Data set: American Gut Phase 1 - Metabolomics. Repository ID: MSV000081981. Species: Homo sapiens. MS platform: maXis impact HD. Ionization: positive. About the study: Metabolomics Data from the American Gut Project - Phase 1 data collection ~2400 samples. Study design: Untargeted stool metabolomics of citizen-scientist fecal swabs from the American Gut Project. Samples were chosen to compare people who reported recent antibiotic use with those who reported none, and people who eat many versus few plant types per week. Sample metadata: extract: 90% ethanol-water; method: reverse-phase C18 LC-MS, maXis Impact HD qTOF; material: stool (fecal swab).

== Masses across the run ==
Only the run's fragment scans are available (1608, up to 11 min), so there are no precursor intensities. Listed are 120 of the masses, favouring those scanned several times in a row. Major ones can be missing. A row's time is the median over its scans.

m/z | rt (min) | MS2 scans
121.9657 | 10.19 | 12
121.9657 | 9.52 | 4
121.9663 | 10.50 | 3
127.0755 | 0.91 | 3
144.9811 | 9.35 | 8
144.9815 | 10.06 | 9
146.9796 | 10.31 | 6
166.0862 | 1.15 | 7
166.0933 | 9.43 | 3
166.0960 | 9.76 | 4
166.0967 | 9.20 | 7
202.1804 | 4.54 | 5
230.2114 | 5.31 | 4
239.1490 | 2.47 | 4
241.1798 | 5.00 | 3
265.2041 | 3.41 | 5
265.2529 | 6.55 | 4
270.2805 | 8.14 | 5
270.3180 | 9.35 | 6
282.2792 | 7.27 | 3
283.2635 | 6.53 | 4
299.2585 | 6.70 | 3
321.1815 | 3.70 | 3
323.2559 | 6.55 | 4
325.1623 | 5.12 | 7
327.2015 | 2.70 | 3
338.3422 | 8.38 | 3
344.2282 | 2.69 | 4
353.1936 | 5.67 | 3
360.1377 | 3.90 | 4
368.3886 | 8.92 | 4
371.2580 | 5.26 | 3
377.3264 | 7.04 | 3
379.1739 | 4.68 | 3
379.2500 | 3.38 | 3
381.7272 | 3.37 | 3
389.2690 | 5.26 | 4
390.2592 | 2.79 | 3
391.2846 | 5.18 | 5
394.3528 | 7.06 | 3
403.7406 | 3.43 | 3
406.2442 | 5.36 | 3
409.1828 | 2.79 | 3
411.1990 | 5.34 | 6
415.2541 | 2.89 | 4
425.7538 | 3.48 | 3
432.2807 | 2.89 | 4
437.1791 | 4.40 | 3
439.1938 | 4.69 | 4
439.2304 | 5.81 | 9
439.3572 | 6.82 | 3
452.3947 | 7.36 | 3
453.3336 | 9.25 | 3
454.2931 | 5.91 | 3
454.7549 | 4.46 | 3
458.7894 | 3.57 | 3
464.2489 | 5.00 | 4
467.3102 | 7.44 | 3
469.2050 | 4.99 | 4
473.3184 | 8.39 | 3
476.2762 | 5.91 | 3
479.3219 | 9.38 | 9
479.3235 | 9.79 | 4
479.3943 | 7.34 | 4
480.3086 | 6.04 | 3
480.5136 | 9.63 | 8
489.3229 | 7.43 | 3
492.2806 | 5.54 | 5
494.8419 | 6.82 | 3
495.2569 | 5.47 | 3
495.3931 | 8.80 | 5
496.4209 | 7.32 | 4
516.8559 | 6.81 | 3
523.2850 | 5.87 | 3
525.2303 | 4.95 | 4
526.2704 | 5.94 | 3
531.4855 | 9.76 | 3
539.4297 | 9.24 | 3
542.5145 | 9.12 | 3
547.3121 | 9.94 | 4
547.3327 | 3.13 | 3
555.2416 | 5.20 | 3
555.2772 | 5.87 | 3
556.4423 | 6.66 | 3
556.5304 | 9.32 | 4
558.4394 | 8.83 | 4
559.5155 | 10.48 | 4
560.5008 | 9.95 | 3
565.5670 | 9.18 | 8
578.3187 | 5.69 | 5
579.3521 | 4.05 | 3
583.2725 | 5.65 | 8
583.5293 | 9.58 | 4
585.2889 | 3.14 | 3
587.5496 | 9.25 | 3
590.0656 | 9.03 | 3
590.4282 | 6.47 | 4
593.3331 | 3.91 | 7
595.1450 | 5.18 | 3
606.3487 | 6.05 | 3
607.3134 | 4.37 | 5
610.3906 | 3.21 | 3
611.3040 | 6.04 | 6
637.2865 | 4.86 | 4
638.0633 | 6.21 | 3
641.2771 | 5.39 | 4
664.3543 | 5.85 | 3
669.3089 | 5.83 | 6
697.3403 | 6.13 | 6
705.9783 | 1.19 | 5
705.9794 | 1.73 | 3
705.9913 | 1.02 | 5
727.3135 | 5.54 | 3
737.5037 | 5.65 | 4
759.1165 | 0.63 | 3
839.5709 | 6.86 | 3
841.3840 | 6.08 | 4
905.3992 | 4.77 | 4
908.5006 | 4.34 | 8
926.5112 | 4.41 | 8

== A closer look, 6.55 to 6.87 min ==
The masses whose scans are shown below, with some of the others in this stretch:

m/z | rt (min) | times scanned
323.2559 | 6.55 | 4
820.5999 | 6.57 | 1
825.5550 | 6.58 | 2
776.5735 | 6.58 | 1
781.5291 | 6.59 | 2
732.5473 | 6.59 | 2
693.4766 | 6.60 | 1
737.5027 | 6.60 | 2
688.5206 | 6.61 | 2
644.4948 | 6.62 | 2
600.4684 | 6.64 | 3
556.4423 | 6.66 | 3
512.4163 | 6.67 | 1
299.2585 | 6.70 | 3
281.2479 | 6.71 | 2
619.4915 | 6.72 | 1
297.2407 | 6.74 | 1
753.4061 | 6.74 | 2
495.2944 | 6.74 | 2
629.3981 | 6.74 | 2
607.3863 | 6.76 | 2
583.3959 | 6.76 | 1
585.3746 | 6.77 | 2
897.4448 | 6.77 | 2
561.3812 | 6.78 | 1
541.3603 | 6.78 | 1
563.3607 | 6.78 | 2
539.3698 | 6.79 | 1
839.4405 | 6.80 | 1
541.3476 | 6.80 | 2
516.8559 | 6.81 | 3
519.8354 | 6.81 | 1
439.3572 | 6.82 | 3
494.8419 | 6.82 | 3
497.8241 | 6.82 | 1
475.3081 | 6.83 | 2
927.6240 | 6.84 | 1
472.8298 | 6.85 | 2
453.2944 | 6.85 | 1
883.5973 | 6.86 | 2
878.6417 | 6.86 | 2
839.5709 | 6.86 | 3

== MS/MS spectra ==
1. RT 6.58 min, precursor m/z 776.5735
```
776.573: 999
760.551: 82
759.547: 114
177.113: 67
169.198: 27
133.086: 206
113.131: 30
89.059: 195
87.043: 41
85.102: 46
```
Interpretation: [M+NH4]+ of C38H78O14; a weak lead is CCCCCCCCCCCCOCCOCCOCCOCCOCCOCCOCCOCCOCCOCCOCCOCCOCCO or something close to it. Estimated probability 0.52.
Peak assignments: m/z 85.102 C6H13+; m/z 89.059 C4H9O2+; m/z 759.547 C38H79O14+ (loss of NH3); m/z 776.573 precursor
Possible structures for C38H78O14 [M+NH4]+ (probability): 37% CCCCCCCCCCCCOCCOCCOCCOCCOCCOCCOCCOCCOCCOCCOCCOCCOCCO; 63% not listed

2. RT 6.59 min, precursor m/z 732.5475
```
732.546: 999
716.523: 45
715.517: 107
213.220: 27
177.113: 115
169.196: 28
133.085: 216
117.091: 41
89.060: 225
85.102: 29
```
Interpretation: [M+NH4]+ of C36H74O13; a weak lead is CCCCCCCCCCCCOCCOCCOCCOCCOCCOCCOCCOCCOCCOCCOCCOCCO or something close to it. Estimated probability 0.52.
Peak assignments: m/z 85.102 C6H13+; m/z 89.060 C4H9O2+; m/z 117.091 C6H13O2+; m/z 213.220 C14H29O+; m/z 715.517 C36H75O13+ (loss of NH3); m/z 732.546 precursor
Possible structures for C36H74O13 [M+NH4]+ (probability): 42% CCCCCCCCCCCCOCCOCCOCCOCCOCCOCCOCCOCCOCCOCCOCCOCCO; 58% not listed

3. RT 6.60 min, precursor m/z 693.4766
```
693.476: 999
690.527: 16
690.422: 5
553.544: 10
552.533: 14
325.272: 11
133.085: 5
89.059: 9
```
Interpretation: Best ion formula, uncertain: C36H69O12+. This scan alone may not settle the call.

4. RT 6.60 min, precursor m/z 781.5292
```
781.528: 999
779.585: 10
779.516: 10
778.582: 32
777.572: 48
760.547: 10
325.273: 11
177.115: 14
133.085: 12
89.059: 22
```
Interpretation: Comes out with scan 1, and the two masses fit one molecule, C38H78O14, as [M+NH4]+ there and [M+Na]+ here. So this ion is probably C38H78NaO14+.

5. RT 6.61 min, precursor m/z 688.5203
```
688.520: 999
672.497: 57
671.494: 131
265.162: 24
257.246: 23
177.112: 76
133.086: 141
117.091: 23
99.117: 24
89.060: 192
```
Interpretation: C34H74NO12+; most likely C34H70O12 as [M+NH4]+. No structure assigned. Estimated probability 0.87. Likely class: Organooxygen compounds.
Peak assignments: m/z 89.060 C4H9O2+; m/z 99.117 C7H15+; m/z 117.091 C6H13O2+; m/z 257.246 C16H33O2+; m/z 671.494 C34H71O12+ (loss of NH3); m/z 688.520 precursor
Possible structures for C34H70O12 [M+NH4]+ (probability): 48% CCCCCCCCCCCCOCCOCCOCCOCCOCCOCCOCCOCCOCCOCCOCCO; 52% not listed

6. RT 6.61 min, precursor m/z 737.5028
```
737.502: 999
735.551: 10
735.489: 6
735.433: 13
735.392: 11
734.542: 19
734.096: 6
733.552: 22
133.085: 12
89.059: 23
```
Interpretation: Appears at about the same time as scan 2, and together they fit one molecule, C36H74O13, as [M+NH4]+ there and [M+Na]+ here. So this ion is probably C36H74NaO13+.

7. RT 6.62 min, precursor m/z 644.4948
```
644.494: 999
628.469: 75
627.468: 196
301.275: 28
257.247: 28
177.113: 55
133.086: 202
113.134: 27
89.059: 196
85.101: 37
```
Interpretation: [M+NH4]+ of C32H66O11; a weak lead is CCCCCCCCCCCCOCCOCCOCCOCCOCCOCCOCCOCCOCCOCCO or something close to it. Estimated probability 0.50.
Peak assignments: m/z 85.101 C6H13+; m/z 89.059 C4H9O2+; m/z 257.247 C16H33O2+; m/z 301.275 C18H37O3+; m/z 627.468 C32H67O11+ (loss of NH3); m/z 644.494 precursor

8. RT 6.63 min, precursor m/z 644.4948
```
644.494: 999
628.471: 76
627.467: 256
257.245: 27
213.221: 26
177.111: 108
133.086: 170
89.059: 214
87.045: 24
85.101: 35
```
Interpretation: C32H70NO11+; most likely C32H66O11 as [M+NH4]+. No structure assigned. This scan alone may not settle the call. Estimated probability 0.91.
Peak assignments: m/z 85.101 C6H13+; m/z 89.059 C4H9O2+; m/z 213.221 C14H29O+; m/z 627.467 C32H67O11+ (loss of NH3); m/z 644.494 precursor
Possible structures for C32H66O11 [M+NH4]+ (probability): 46% CCCCCCCCCCCCOCCOCCOCCOCCOCCOCCOCCOCCOCCOCCO; 54% not listed

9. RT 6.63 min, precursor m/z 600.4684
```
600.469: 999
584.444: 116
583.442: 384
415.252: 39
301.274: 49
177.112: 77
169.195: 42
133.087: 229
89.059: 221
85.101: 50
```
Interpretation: [M+NH4]+ of C30H62O10; a weak lead is Polidocanol, CCCCCCCCCCCCOCCOCCOCCOCCOCCOCCOCCOCCOCCO or something close to it. Estimated probability 0.56.
Peak assignments: m/z 85.101 C6H13+; m/z 89.059 C4H9O2+; m/z 169.195 C12H25+; m/z 301.274 C18H37O3+; m/z 415.252 C18H39O10+; m/z 583.442 C30H63O10+ (loss of NH3); m/z 600.469 precursor

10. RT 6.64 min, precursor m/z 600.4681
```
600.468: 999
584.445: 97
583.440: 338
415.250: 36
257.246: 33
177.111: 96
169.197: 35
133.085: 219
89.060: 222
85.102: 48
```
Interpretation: [M+NH4]+ of C30H62O10; a weak lead is Polidocanol, CCCCCCCCCCCCOCCOCCOCCOCCOCCOCCOCCOCCOCCO or something close to it. Estimated probability 0.56. Likely class: Organooxygen compounds.
Peak assignments: m/z 89.060 C4H9O2+; m/z 257.246 C16H33O2+; m/z 415.250 C18H39O10+; m/z 583.440 C30H63O10+ (loss of NH3); m/z 600.468 precursor

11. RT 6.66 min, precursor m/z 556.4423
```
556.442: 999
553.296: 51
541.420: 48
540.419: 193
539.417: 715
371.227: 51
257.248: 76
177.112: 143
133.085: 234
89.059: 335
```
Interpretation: [M+NH4]+ of C28H58O9; a weak lead is Octaethylene glycol monododecyl ether, CCCCCCCCCCCCOCCOCCOCCOCCOCCOCCOCCOCCO or something close to it. Estimated probability 0.63.
Peak assignments: m/z 89.059 C4H9O2+; m/z 257.248 C16H33O2+; m/z 371.227 C16H35O9+; m/z 539.417 C28H59O9+ (loss of NH3); m/z 556.442 precursor

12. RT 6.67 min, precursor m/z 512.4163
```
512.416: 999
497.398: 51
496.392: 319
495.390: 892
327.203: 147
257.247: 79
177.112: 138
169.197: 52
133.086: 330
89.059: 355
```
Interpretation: [M+NH4]+ of C26H54O8; a weak lead is Dodecylheptaglycol, CCCCCCCCCCCCOCCOCCOCCOCCOCCOCCOCCO or something close to it. Estimated probability 0.69. Likely class: Organooxygen compounds.
Peak assignments: m/z 89.059 C4H9O2+; m/z 257.247 C16H33O2+; m/z 495.390 C26H55O8+ (loss of NH3); m/z 512.416 precursor

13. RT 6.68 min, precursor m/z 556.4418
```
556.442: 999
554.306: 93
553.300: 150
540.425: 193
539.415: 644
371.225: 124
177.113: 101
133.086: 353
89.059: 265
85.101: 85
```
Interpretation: [M+NH4]+ of C28H58O9; a weak lead is Octaethylene glycol monododecyl ether, CCCCCCCCCCCCOCCOCCOCCOCCOCCOCCOCCOCCO or something close to it. Estimated probability 0.61.
Peak assignments: m/z 85.101 C6H13+; m/z 89.059 C4H9O2+; m/z 371.225 C16H35O9+; m/z 539.415 C28H59O9+ (loss of NH3); m/z 556.442 precursor

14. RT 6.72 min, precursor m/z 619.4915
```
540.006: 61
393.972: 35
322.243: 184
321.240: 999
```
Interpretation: Ion formula C36H68NaO6+; adduct and structure open. Estimated probability 0.90.

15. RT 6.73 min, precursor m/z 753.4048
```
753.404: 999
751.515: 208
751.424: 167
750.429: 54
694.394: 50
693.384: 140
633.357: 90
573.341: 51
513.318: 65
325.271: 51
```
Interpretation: Losses from the precursor: C2H4O2 to 693.384, C6H12O6 to 573.341.

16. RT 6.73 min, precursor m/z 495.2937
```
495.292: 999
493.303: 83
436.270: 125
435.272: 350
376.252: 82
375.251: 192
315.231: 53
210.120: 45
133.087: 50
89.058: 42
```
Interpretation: Best ion formula, uncertain: C25H44NaO8+. This scan alone may not settle the call. Estimated probability 0.82.
Peak assignments: m/z 315.231 C19H32NaO2+; m/z 495.292 precursor

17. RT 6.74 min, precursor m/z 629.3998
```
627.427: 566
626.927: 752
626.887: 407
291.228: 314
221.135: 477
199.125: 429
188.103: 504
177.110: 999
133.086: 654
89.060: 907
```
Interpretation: Fragments with one fitting formula: 89.060 C4H9O2+. Often a marker: 89.060 (polyethylene glycol unit); isomers are possible.

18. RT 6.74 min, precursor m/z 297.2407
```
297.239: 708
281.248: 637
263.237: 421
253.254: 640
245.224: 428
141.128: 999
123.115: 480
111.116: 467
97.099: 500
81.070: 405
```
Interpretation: Fragments with one fitting formula: 111.116 C8H15+, 81.070 C6H9+.

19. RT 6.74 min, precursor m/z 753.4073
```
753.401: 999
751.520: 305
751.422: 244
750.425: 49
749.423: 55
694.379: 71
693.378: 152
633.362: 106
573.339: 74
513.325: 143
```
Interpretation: Not annotated.

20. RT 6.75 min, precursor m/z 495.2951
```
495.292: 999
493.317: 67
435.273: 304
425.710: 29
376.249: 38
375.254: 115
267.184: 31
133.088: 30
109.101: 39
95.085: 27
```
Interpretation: Best ion formula, uncertain: C25H44NaO8+. This scan alone may not settle the call. Estimated probability 0.79.
Peak assignments: m/z 95.085 C7H11+; m/z 109.101 C8H13+; m/z 375.254 C23H35O4+; m/z 495.292 precursor

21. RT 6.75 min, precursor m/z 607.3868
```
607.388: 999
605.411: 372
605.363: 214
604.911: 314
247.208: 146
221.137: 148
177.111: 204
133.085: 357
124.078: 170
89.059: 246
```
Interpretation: Fragments with one fitting formula: 89.059 C4H9O2+. Often a marker: 89.059 (polyethylene glycol unit); isomers are possible.

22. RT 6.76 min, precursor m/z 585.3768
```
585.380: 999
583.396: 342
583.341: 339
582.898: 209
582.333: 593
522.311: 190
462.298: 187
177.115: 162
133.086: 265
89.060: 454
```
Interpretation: Fragments with one fitting formula: 89.060 C4H9O2+. Often a marker: 89.060 (polyethylene glycol unit); isomers are possible.

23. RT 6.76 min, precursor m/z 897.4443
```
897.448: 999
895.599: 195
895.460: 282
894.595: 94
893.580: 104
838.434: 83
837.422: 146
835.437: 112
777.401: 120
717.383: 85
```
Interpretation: Losses from the precursor: C2H4O2 to 837.422, C6H12O6 to 717.383.

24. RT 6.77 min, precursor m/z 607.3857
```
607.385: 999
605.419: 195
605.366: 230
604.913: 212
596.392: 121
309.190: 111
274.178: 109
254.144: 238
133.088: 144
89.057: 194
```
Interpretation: Best ion formula, uncertain: C32H56NaO9+. Another ion of the same compound would help confirm this.

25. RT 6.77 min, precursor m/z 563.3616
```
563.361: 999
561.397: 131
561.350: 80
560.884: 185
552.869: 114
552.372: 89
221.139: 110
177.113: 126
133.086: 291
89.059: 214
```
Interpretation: Fragments with one fitting formula: 89.059 C4H9O2+. Often a marker: 89.059 (polyethylene glycol unit); isomers are possible.

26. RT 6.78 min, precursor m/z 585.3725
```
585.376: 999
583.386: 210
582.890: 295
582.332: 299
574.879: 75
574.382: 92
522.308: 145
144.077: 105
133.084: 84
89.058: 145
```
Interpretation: Unknown.

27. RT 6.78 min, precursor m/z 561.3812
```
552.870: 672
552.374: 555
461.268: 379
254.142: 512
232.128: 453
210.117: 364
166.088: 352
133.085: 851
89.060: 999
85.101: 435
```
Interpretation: Fragments with one fitting formula: 89.060 C4H9O2+, 85.101 C6H13+. Often a marker: 89.060 (polyethylene glycol unit); isomers are possible.

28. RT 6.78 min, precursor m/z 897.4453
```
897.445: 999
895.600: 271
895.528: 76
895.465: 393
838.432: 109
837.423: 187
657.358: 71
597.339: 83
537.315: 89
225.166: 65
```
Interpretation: Losses from the precursor: C2H4O2 to 837.423.

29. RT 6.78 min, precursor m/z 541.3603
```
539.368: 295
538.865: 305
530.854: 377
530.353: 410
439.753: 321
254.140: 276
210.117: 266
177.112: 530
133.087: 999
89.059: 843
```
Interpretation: Fragments with one fitting formula: 89.059 C4H9O2+. Often a marker: 89.059 (polyethylene glycol unit); isomers are possible.

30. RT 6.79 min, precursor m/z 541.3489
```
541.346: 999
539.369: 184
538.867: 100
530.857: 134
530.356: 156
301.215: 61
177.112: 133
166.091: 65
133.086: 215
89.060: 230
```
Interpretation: Fragments with one fitting formula: 89.060 C4H9O2+. Often a marker: 89.060 (polyethylene glycol unit); isomers are possible.

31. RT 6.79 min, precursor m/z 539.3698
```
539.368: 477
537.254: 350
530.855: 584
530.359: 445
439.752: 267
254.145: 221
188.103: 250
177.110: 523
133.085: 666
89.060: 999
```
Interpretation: Fragments with one fitting formula: 89.060 C4H9O2+. Often a marker: 89.060 (polyethylene glycol unit); isomers are possible.

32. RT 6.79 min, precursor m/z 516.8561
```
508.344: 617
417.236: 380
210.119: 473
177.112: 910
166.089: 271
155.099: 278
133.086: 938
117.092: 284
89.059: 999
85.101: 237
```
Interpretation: Fragments with one fitting formula: 89.059 C4H9O2+, 85.101 C6H13+. Often a marker: 89.059 (polyethylene glycol unit); isomers are possible.

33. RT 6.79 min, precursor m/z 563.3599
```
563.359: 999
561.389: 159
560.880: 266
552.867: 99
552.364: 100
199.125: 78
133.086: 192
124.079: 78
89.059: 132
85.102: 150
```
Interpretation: Fragments with one fitting formula: 89.059 C4H9O2+, 85.102 C6H13+. Often a marker: 89.059 (polyethylene glycol unit); isomers are possible.

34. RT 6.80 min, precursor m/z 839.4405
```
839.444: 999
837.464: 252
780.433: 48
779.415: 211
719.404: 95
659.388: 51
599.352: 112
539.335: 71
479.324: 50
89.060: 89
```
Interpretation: Best ion formula, uncertain: C41H68NaO16+. Estimated probability 0.60.
Peak assignments: m/z 89.060 C4H9O2+; m/z 539.335 C31H48NaO6+; m/z 599.352 C33H52NaO8+; m/z 779.415 C39H64NaO14+ (loss of C2H4O2); m/z 839.444 precursor

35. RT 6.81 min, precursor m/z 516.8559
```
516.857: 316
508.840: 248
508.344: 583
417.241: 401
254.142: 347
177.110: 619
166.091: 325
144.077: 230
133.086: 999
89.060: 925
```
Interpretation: Fragments with one fitting formula: 89.060 C4H9O2+. Often a marker: 89.060 (polyethylene glycol unit); isomers are possible.

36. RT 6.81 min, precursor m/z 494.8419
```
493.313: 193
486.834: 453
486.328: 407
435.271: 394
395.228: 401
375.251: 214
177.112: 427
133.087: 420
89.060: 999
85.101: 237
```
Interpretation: Fragments with one fitting formula: 89.060 C4H9O2+, 85.101 C6H13+. Often a marker: 89.060 (polyethylene glycol unit); isomers are possible.

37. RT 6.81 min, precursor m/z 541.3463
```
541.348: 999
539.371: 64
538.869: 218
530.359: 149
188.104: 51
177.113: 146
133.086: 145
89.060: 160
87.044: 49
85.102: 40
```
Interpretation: Fragments with one fitting formula: 89.060 C4H9O2+, 87.044 C4H7O2+, 85.102 C6H13+. Often a marker: 89.060 (polyethylene glycol unit); isomers are possible.

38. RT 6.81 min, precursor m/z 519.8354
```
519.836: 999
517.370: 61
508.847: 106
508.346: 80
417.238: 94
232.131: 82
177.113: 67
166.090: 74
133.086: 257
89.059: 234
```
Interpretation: Fragments with one fitting formula: 89.059 C4H9O2+. Often a marker: 89.059 (polyethylene glycol unit); isomers are possible.

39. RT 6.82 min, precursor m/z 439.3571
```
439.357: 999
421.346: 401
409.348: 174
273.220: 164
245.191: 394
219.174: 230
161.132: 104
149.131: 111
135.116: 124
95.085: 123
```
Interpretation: Ion formula C30H47O2+; adduct and structure open. Estimated probability 1.00.
Peak assignments: m/z 95.085 C7H11+; m/z 135.116 C10H15+; m/z 161.132 C12H17+; m/z 219.174 C15H23O+; m/z 245.191 C17H25O+; m/z 273.220 C19H29O+; m/z 409.348 C29H45O+ (loss of CH2O); m/z 421.346 C30H45O+ (loss of H2O); m/z 439.357 precursor

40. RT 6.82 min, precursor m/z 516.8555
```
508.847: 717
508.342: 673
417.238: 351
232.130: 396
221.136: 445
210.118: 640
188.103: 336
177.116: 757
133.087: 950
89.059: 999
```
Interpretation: Fragments with one fitting formula: 89.059 C4H9O2+. Often a marker: 89.059 (polyethylene glycol unit); isomers are possible.

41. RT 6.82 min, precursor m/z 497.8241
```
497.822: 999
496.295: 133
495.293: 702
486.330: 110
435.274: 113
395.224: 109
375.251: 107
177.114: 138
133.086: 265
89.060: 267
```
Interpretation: Fragments with one fitting formula: 89.060 C4H9O2+. Often a marker: 89.060 (polyethylene glycol unit); isomers are possible.

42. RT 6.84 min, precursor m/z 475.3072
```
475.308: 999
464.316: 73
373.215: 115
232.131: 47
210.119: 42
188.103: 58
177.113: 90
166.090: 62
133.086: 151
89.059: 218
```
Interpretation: Fragments with one fitting formula: 89.059 C4H9O2+. Often a marker: 89.059 (polyethylene glycol unit); isomers are possible.

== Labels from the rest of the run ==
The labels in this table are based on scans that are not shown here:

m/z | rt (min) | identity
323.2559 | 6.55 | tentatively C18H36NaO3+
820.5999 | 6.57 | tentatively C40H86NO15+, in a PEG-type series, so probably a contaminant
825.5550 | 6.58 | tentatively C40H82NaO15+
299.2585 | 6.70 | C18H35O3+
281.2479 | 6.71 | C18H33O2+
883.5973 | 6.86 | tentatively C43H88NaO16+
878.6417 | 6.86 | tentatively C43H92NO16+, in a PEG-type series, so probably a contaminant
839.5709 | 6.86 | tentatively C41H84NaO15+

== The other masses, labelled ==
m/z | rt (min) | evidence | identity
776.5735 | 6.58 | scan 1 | tentatively CCCCCCCCCCCCOCCOCCOCCOCCOCCOCCOCCOCCOCCOCCOCCOCCOCCO or an isomer, C38H78O14 [M+NH4]+, usually a lab contaminant
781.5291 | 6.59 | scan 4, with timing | probably [M+Na]+ of the molecule that gives 776.5735 (C38H78O14), usually a lab contaminant
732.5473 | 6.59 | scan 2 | tentatively CCCCCCCCCCCCOCCOCCOCCOCCOCCOCCOCCOCCOCCOCCOCCOCCO or an isomer, C36H74O13 [M+NH4]+, usually a lab contaminant
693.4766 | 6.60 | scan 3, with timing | tentatively C36H69O12+, though it may just be [M+Na]+ of the molecule that gives 688.5206 (C34H70O12)
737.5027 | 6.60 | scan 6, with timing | probably [M+Na]+ of the molecule that gives 732.5473 (C36H74O13), usually a lab contaminant
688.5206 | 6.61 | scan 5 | probably C34H70O12 [M+NH4]+, in a PEG-type series, so probably a contaminant
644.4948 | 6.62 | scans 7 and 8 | tentatively CCCCCCCCCCCCOCCOCCOCCOCCOCCOCCOCCOCCOCCOCCO or an isomer, C32H66O11 [M+NH4]+, usually a lab contaminant
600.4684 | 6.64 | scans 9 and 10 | tentatively Polidocanol or an isomer, C30H62O10 [M+NH4]+, usually a lab contaminant
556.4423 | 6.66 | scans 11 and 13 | tentatively Octaethylene glycol monododecyl ether or an isomer, C28H58O9 [M+NH4]+, usually a lab contaminant
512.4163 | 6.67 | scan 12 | tentatively Dodecylheptaglycol or an isomer, C26H54O8 [M+NH4]+, usually a lab contaminant
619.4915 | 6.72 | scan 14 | C36H68NaO6+
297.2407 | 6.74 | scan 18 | unknown
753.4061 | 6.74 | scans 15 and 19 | unknown
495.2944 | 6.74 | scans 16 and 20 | tentatively C25H44NaO8+
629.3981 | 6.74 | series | likely a PEG-type polymer or detergent, one of a series 44.026 Da apart in neutral mass
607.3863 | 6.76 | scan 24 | tentatively C32H56NaO9+, in a PEG-type series, so probably a contaminant
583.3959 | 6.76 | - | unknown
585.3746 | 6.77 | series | likely a PEG-type polymer or detergent, one of a series 44.026 Da apart in neutral mass
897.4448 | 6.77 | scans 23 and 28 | unknown
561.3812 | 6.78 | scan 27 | unknown
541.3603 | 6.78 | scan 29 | unknown
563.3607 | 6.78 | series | likely a PEG-type polymer or detergent, one of a series 44.026 Da apart in neutral mass
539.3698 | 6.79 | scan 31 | unknown
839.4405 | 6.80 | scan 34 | tentatively C41H68NaO16+
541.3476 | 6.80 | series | likely a PEG-type polymer or detergent, one of a series 44.026 Da apart in neutral mass
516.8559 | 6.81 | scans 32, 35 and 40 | unknown
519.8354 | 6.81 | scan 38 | unknown
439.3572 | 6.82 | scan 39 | C30H47O2+
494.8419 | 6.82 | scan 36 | unknown
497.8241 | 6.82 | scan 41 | unknown
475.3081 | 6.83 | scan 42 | unknown
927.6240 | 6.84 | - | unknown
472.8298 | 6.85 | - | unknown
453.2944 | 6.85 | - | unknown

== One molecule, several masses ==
- At 6.58 min, 2 masses probably come from one molecule, tentatively CCCCCCCCCCCCOCCOCCOCCOCCOCCOCCOCCOCCOCCOCCOCCOCCOCCO or an isomer (C38H78O14), usually a lab contaminant: 776.5735 [M+NH4]+ and 781.5291 [M+Na]+.
- At 6.59 min, 2 masses probably come from one molecule, tentatively CCCCCCCCCCCCOCCOCCOCCOCCOCCOCCOCCOCCOCCOCCOCCOCCO or an isomer (C36H74O13), usually a lab contaminant: 732.5473 [M+NH4]+ and 737.5027 [M+Na]+.